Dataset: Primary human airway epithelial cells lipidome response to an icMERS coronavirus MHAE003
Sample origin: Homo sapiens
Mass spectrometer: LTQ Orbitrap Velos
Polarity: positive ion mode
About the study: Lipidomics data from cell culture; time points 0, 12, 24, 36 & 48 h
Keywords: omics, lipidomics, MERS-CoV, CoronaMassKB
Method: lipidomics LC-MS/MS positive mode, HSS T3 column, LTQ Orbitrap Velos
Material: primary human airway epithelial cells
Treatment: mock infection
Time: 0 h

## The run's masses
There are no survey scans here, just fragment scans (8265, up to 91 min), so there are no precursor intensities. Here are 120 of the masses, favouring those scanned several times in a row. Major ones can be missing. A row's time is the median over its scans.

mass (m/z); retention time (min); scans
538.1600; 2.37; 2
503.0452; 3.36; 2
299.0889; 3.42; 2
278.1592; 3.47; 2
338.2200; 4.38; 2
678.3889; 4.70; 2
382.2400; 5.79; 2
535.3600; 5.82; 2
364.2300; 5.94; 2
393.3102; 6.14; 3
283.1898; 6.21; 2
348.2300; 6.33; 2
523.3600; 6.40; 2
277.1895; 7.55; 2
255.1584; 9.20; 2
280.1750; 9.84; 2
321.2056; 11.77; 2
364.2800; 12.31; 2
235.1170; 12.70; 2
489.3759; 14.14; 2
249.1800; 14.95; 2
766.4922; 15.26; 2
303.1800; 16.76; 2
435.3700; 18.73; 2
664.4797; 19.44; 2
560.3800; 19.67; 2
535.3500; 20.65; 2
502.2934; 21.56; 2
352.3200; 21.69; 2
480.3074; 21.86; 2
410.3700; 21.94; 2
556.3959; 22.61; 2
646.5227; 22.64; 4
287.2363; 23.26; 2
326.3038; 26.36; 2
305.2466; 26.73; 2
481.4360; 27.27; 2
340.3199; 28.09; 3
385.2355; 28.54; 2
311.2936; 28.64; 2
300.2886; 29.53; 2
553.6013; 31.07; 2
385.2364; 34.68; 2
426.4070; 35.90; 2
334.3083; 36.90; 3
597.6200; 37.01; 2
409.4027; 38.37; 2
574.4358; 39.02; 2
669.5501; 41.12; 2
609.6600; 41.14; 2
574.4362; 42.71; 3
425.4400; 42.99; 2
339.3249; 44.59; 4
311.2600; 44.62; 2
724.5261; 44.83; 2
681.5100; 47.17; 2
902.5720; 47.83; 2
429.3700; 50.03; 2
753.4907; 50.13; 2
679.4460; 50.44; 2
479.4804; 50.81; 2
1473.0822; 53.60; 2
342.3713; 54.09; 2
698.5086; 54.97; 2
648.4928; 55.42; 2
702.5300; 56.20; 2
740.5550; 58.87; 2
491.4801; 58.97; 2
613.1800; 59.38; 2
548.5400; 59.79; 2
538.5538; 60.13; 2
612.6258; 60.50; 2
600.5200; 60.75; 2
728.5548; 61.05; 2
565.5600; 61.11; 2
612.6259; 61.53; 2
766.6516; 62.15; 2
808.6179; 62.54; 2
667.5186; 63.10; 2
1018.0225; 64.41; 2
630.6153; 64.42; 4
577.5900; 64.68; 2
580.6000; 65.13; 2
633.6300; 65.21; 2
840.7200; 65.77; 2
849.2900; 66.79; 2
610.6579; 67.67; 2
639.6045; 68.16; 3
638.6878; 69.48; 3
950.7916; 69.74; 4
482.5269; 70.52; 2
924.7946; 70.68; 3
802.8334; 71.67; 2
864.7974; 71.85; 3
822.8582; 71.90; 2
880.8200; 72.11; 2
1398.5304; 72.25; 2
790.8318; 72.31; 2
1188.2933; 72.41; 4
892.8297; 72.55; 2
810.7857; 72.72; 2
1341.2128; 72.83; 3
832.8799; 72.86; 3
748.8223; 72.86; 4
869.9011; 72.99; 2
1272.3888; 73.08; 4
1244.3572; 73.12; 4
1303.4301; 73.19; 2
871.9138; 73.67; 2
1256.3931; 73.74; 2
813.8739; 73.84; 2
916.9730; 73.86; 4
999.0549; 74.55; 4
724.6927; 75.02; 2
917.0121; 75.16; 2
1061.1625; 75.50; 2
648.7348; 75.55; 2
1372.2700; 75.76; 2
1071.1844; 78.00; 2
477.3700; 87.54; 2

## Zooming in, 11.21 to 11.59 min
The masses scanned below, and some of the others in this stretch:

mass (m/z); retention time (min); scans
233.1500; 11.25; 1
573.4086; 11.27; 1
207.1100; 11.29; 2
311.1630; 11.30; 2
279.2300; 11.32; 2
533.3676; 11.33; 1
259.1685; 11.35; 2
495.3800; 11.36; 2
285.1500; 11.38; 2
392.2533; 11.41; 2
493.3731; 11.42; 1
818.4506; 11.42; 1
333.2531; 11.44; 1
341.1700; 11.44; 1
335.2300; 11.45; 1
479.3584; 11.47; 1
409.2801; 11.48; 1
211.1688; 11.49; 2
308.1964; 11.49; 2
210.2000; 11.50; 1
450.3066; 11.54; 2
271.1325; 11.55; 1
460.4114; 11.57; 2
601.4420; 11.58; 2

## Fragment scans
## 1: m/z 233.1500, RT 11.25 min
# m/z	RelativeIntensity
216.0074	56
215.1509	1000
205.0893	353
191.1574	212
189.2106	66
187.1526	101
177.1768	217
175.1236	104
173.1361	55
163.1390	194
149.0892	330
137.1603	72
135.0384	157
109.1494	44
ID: Tentative composition C13H22NaO2+. This ion alone may not settle the call. Much of the strong signal is not assigned to this ion.

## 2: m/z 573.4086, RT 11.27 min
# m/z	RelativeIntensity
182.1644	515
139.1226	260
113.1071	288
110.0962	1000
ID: By mass alone: 139.1226 C8H15N2+, 113.1071 C6H13N2+, 110.0962 C7H12N+.

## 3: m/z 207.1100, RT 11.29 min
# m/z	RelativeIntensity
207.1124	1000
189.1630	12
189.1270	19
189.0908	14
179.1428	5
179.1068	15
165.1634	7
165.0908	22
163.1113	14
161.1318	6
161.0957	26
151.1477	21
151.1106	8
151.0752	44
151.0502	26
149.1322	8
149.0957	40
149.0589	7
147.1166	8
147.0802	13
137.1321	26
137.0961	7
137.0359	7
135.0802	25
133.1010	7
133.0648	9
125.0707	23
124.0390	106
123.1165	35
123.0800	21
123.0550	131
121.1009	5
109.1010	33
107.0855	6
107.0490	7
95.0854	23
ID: Likely formula C11H14N2O2 ([M+H]+, ion C11H15N2O2+).
Fragment ions:
m/z 95.0854 C7H11+
m/z 107.0490 C7H7O+
m/z 107.0855 C8H11+
m/z 109.1010 C8H13+ (loss of C3H2N2O2)
m/z 121.1009 C9H13+ (loss of C2H2N2O2)
m/z 123.0550 C6H7N2O+ (loss of C5H8O)
m/z 123.0800 C8H11O+ (loss of C3H4N2O)
m/z 123.1165 C9H15+ (loss of C2N2O2)
m/z 124.0390 C6H6NO2+ (loss of C5H9N)
m/z 125.0707 C6H9N2O+ (loss of C5H6O)
m/z 133.0648 C9H9O+ (loss of C2H6N2O)
m/z 133.1010 C10H13+ (loss of CH2N2O2)
m/z 135.0802 C9H11O+ (loss of C2H4N2O)
m/z 137.0961 C9H13O+ (loss of C2H2N2O)
m/z 147.0802 C10H11O+ (loss of CH4N2O)
m/z 149.0589 C9H9O2+ (loss of C2H6N2)
m/z 149.0957 C10H13O+ (loss of CH2N2O)
m/z 151.0502 C7H7N2O2+ (loss of C4H8)
m/z 151.0752 C9H11O2+ (loss of C2H4N2)
m/z 151.1106 C10H15O+ (loss of CN2O)
m/z 165.0908 C10H13O2+ (loss of CH2N2)
m/z 207.1124 precursor

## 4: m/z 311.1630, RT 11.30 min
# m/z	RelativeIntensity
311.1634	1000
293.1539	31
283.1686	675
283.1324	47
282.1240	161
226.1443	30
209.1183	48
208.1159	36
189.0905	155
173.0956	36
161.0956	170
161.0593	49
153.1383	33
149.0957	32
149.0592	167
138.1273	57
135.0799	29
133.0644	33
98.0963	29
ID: Likely formula C20H22O3 ([M+H]+, ion C20H23O3+).
Fragment ions:
m/z 133.0644 C9H9O+
m/z 135.0799 C9H11O+
m/z 149.0592 C9H9O2+
m/z 149.0957 C10H13O+
m/z 161.0593 C10H9O2+
m/z 161.0956 C11H13O+
m/z 173.0956 C12H13O+
m/z 189.0905 C12H13O2+
m/z 282.1240 C18H18O3+•
m/z 283.1324 C18H19O3+ (loss of C2H4)
m/z 283.1686 C19H23O2+ (loss of CO)
m/z 293.1539 C20H21O2+ (loss of H2O)
m/z 311.1634 precursor

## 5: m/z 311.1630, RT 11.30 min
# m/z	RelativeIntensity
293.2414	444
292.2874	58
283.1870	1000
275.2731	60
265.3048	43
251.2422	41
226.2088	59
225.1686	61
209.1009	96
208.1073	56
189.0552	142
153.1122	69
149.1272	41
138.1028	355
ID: Ion formula C20H23O3+; adduct and structure open. A better scan would help confirm this. Much of the strong signal is not assigned to this ion.

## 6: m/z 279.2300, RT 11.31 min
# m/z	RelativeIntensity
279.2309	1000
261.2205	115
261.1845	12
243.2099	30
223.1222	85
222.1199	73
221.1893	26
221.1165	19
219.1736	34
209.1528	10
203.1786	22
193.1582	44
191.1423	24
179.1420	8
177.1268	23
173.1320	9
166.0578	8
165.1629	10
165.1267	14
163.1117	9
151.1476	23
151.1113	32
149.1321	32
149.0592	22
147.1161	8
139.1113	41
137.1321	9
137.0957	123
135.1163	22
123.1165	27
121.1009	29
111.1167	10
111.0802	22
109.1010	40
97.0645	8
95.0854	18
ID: Ion formula C18H31O2+; adduct and structure open.
Fragment ions:
m/z 95.0854 C7H11+
m/z 97.0645 C6H9O+
m/z 109.1010 C8H13+
m/z 111.0802 C7H11O+
m/z 111.1167 C8H15+
m/z 121.1009 C9H13+
m/z 123.1165 C9H15+
m/z 135.1163 C10H15+
m/z 137.0957 C9H13O+
m/z 137.1321 C10H17+
m/z 139.1113 C9H15O+
m/z 147.1161 C11H15+
m/z 149.1321 C11H17+
m/z 151.1113 C10H15O+
m/z 151.1476 C11H19+
m/z 163.1117 C11H15O+
m/z 165.1267 C11H17O+
m/z 165.1629 C12H21+
m/z 177.1268 C12H17O+
m/z 179.1420 C12H19O+
m/z 191.1423 C13H19O+ (loss of C5H12O)
m/z 193.1582 C13H21O+ (loss of C5H10O)
m/z 203.1786 C15H23+ (loss of C3H8O2)
m/z 209.1528 C13H21O2+ (loss of C5H10)
m/z 219.1736 C15H23O+ (loss of C3H8O)
m/z 221.1893 C15H25O+ (loss of C3H6O)
m/z 243.2099 C18H27+ (loss of 2 H2O)
m/z 261.2205 C18H29O+ (loss of H2O)
m/z 279.2309 precursor

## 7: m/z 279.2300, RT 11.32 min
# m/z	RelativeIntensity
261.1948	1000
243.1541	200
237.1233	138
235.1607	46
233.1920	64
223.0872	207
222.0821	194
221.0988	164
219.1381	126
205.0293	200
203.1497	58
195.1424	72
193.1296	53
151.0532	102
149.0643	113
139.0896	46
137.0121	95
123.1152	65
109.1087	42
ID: Ion formula C18H31O2+; adduct and structure open. A better scan would help confirm this. Much of the strong signal is not assigned to this ion.

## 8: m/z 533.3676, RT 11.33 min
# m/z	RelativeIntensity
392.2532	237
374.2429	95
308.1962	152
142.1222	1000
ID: Likely formula C29H48N4O5 ([M+H]+, ion C29H49N4O5+).
Possible structures for C29H48N4O5 [M+H]+ (probability):
CNCC1OCCCCC(C)Oc2ccc(NC(=O)NC3CCCCC3)cc2C(=O)N(C(C)CO)CC1C: 10%
CC(C)NC(=O)Nc1ccc2c(c1)C(=O)N(C(C)CO)CC(C)C(CNCC1CC1)OCCCCC(C)O2 (in silico): 3%
other: 87%
Fragment ions:
m/z 142.1222 C8H16NO+
m/z 308.1962 C16H26N3O3+
m/z 374.2429 C21H32N3O3+
m/z 392.2532 C21H34N3O4+

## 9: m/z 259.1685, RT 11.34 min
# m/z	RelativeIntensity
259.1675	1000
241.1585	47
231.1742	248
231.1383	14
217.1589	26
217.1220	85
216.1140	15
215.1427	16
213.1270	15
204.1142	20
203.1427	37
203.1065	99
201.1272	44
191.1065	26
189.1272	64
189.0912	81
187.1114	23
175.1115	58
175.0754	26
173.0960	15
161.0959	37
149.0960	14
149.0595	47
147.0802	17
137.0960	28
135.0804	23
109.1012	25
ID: Ion formula C17H23O2+; adduct and structure open.
Fragment ions:
m/z 109.1012 C8H13+
m/z 135.0804 C9H11O+
m/z 137.0960 C9H13O+
m/z 147.0802 C10H11O+
m/z 149.0595 C9H9O2+
m/z 149.0960 C10H13O+
m/z 161.0959 C11H13O+ (loss of C6H10O)
m/z 173.0960 C12H13O+ (loss of C5H10O)
m/z 175.0754 C11H11O2+ (loss of C6H12)
m/z 175.1115 C12H15O+ (loss of C5H8O)
m/z 187.1114 C13H15O+ (loss of C4H8O)
m/z 189.0912 C12H13O2+ (loss of C5H10)
m/z 189.1272 C13H17O+ (loss of C4H6O)
m/z 191.1065 C12H15O2+ (loss of C5H8)
m/z 201.1272 C14H17O+ (loss of C3H6O)
m/z 203.1065 C13H15O2+ (loss of C4H8)
m/z 203.1427 C14H19O+ (loss of C3H4O)
m/z 213.1270 C15H17O+ (loss of C2H6O)
m/z 215.1427 C15H19O+ (loss of C2H4O)
m/z 217.1220 C14H17O2+ (loss of C3H6)
m/z 217.1589 C15H21O+ (loss of C2H2O)
m/z 231.1383 C15H19O2+ (loss of C2H4)
m/z 231.1742 C16H23O+ (loss of CO)
m/z 241.1585 C17H21O+ (loss of H2O)
m/z 259.1675 precursor

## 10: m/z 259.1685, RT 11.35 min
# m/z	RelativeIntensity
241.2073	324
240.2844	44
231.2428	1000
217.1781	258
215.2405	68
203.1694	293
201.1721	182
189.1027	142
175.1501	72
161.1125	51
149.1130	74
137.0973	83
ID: Ion formula C17H23O2+; adduct and structure open. A better scan would help confirm this. Much of the strong signal is not assigned to this ion.

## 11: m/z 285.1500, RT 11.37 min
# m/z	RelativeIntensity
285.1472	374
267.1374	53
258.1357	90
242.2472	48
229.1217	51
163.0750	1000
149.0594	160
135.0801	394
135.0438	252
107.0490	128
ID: Likely formula C18H20O3 ([M+H]+, ion C18H21O3+).
Fragment ions:
m/z 107.0490 C7H7O+
m/z 135.0438 C8H7O2+
m/z 135.0801 C9H11O+
m/z 149.0594 C9H9O2+
m/z 163.0750 C10H11O2+
m/z 229.1217 C15H17O2+ (loss of C3H4O)
m/z 267.1374 C18H19O2+ (loss of H2O)
m/z 285.1472 precursor

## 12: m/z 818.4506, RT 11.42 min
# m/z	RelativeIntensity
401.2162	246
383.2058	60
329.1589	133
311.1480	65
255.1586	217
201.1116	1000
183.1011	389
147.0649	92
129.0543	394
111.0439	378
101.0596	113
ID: [M+NH4]+ of C40H64O16; best candidate, uncertain: O=C1CCCCC(=O)OCCCCOC(=O)CCCCC(=O)OCCCCOC(=O)CCCCC(=O)OCCCCOC(=O)CCCCC(=O)OCCCCO1.
Possible structures for C40H64O16 [M+NH4]+ (probability):
O=C1CCCCC(=O)OCCCCOC(=O)CCCCC(=O)OCCCCOC(=O)CCCCC(=O)OCCCCOC(=O)CCCCC(=O)OCCCCO1: 61%
other: 39%
Fragment ions:
m/z 101.0596 C5H9O2+
m/z 111.0439 C6H7O2+
m/z 129.0543 C6H9O3+
m/z 147.0649 C6H11O4+
m/z 183.1011 C10H15O3+
m/z 201.1116 C10H17O4+
m/z 255.1586 C14H23O4+
m/z 311.1480 C16H23O6+
m/z 329.1589 C16H25O7+
m/z 383.2058 C20H31O7+
m/z 401.2162 C20H33O8+

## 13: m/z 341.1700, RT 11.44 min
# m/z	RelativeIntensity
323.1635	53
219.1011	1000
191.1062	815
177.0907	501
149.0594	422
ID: Tentative formulas, best first: C16H25N2O6+ 0.25.

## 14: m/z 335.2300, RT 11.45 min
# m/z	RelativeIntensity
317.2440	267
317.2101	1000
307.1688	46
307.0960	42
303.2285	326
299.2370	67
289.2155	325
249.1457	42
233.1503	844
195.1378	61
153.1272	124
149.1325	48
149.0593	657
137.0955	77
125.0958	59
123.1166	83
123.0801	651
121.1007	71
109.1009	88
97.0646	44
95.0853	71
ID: By mass alone: 123.1166 C9H15+, 121.1007 C9H13+, 109.1009 C8H13+, 95.0853 C7H11+.

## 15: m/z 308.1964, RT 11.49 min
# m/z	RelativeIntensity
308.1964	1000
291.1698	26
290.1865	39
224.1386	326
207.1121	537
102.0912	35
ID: Ion formula C16H26N3O3+; adduct and structure open.
Fragment ions:
m/z 102.0912 C5H12NO+
m/z 207.1121 C11H15N2O2+
m/z 224.1386 C11H18N3O2+ (loss of C5H8O)
m/z 290.1865 C16H24N3O2+ (loss of H2O)
m/z 291.1698 C16H23N2O3+ (loss of NH3)
m/z 308.1964 precursor

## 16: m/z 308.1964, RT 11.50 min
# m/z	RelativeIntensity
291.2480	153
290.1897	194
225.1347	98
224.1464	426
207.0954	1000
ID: Ion formula C16H26N3O3+; adduct and structure open. A better scan would help confirm this. Much of the strong signal is not assigned to this ion.

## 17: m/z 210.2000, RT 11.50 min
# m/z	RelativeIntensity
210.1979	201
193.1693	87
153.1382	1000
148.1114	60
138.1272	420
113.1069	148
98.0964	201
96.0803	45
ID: Unassigned.

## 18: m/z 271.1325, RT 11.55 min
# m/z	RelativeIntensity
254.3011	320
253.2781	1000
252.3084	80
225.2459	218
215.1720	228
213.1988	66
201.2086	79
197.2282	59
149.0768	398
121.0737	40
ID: Tentative composition C17H19O3+. A better scan would help confirm this. Much of the strong signal is not assigned to this ion.

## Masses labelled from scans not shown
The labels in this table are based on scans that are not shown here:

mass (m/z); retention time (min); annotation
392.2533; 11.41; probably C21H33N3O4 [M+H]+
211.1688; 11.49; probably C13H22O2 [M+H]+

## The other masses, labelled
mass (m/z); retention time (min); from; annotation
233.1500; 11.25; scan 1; tentatively C13H22NaO2+ (the spectrum may be mixed)
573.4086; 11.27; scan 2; not assigned
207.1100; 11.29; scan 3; probably C11H14N2O2 [M+H]+
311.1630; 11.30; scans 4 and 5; probably C20H22O3 [M+H]+
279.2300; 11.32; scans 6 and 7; C18H31O2+
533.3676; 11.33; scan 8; probably C29H48N4O5 [M+H]+
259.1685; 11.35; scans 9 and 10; C17H23O2+
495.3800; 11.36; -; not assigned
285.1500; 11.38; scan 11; probably C18H20O3 [M+H]+
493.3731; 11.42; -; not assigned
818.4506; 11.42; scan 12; tentatively O=C1CCCCC(=O)OCCCCOC(=O)CCCCC(=O)OCCCCOC(=O)CCCCC(=O)OCCCCOC(=O)CCCCC(=O)OCCCCO1, C40H64O16 [M+NH4]+, usually a lab contaminant
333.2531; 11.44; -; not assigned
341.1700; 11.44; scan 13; not assigned
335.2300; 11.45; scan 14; not assigned
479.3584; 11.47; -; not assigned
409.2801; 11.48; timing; probably [M+NH4]+ of the molecule that gives 392.2533 (C21H33N3O4)
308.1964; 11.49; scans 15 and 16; C16H26N3O3+
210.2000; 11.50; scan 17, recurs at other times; not assigned (perhaps background, or a peak's tail)
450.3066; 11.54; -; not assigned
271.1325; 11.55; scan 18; tentatively C17H19O3+ (the spectrum may be mixed)
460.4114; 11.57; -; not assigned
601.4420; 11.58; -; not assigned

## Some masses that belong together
- At 11.41 min, 2 masses probably come from one molecule, C21H33N3O4: 392.2533 [M+H]+ and 409.2801 [M+NH4]+.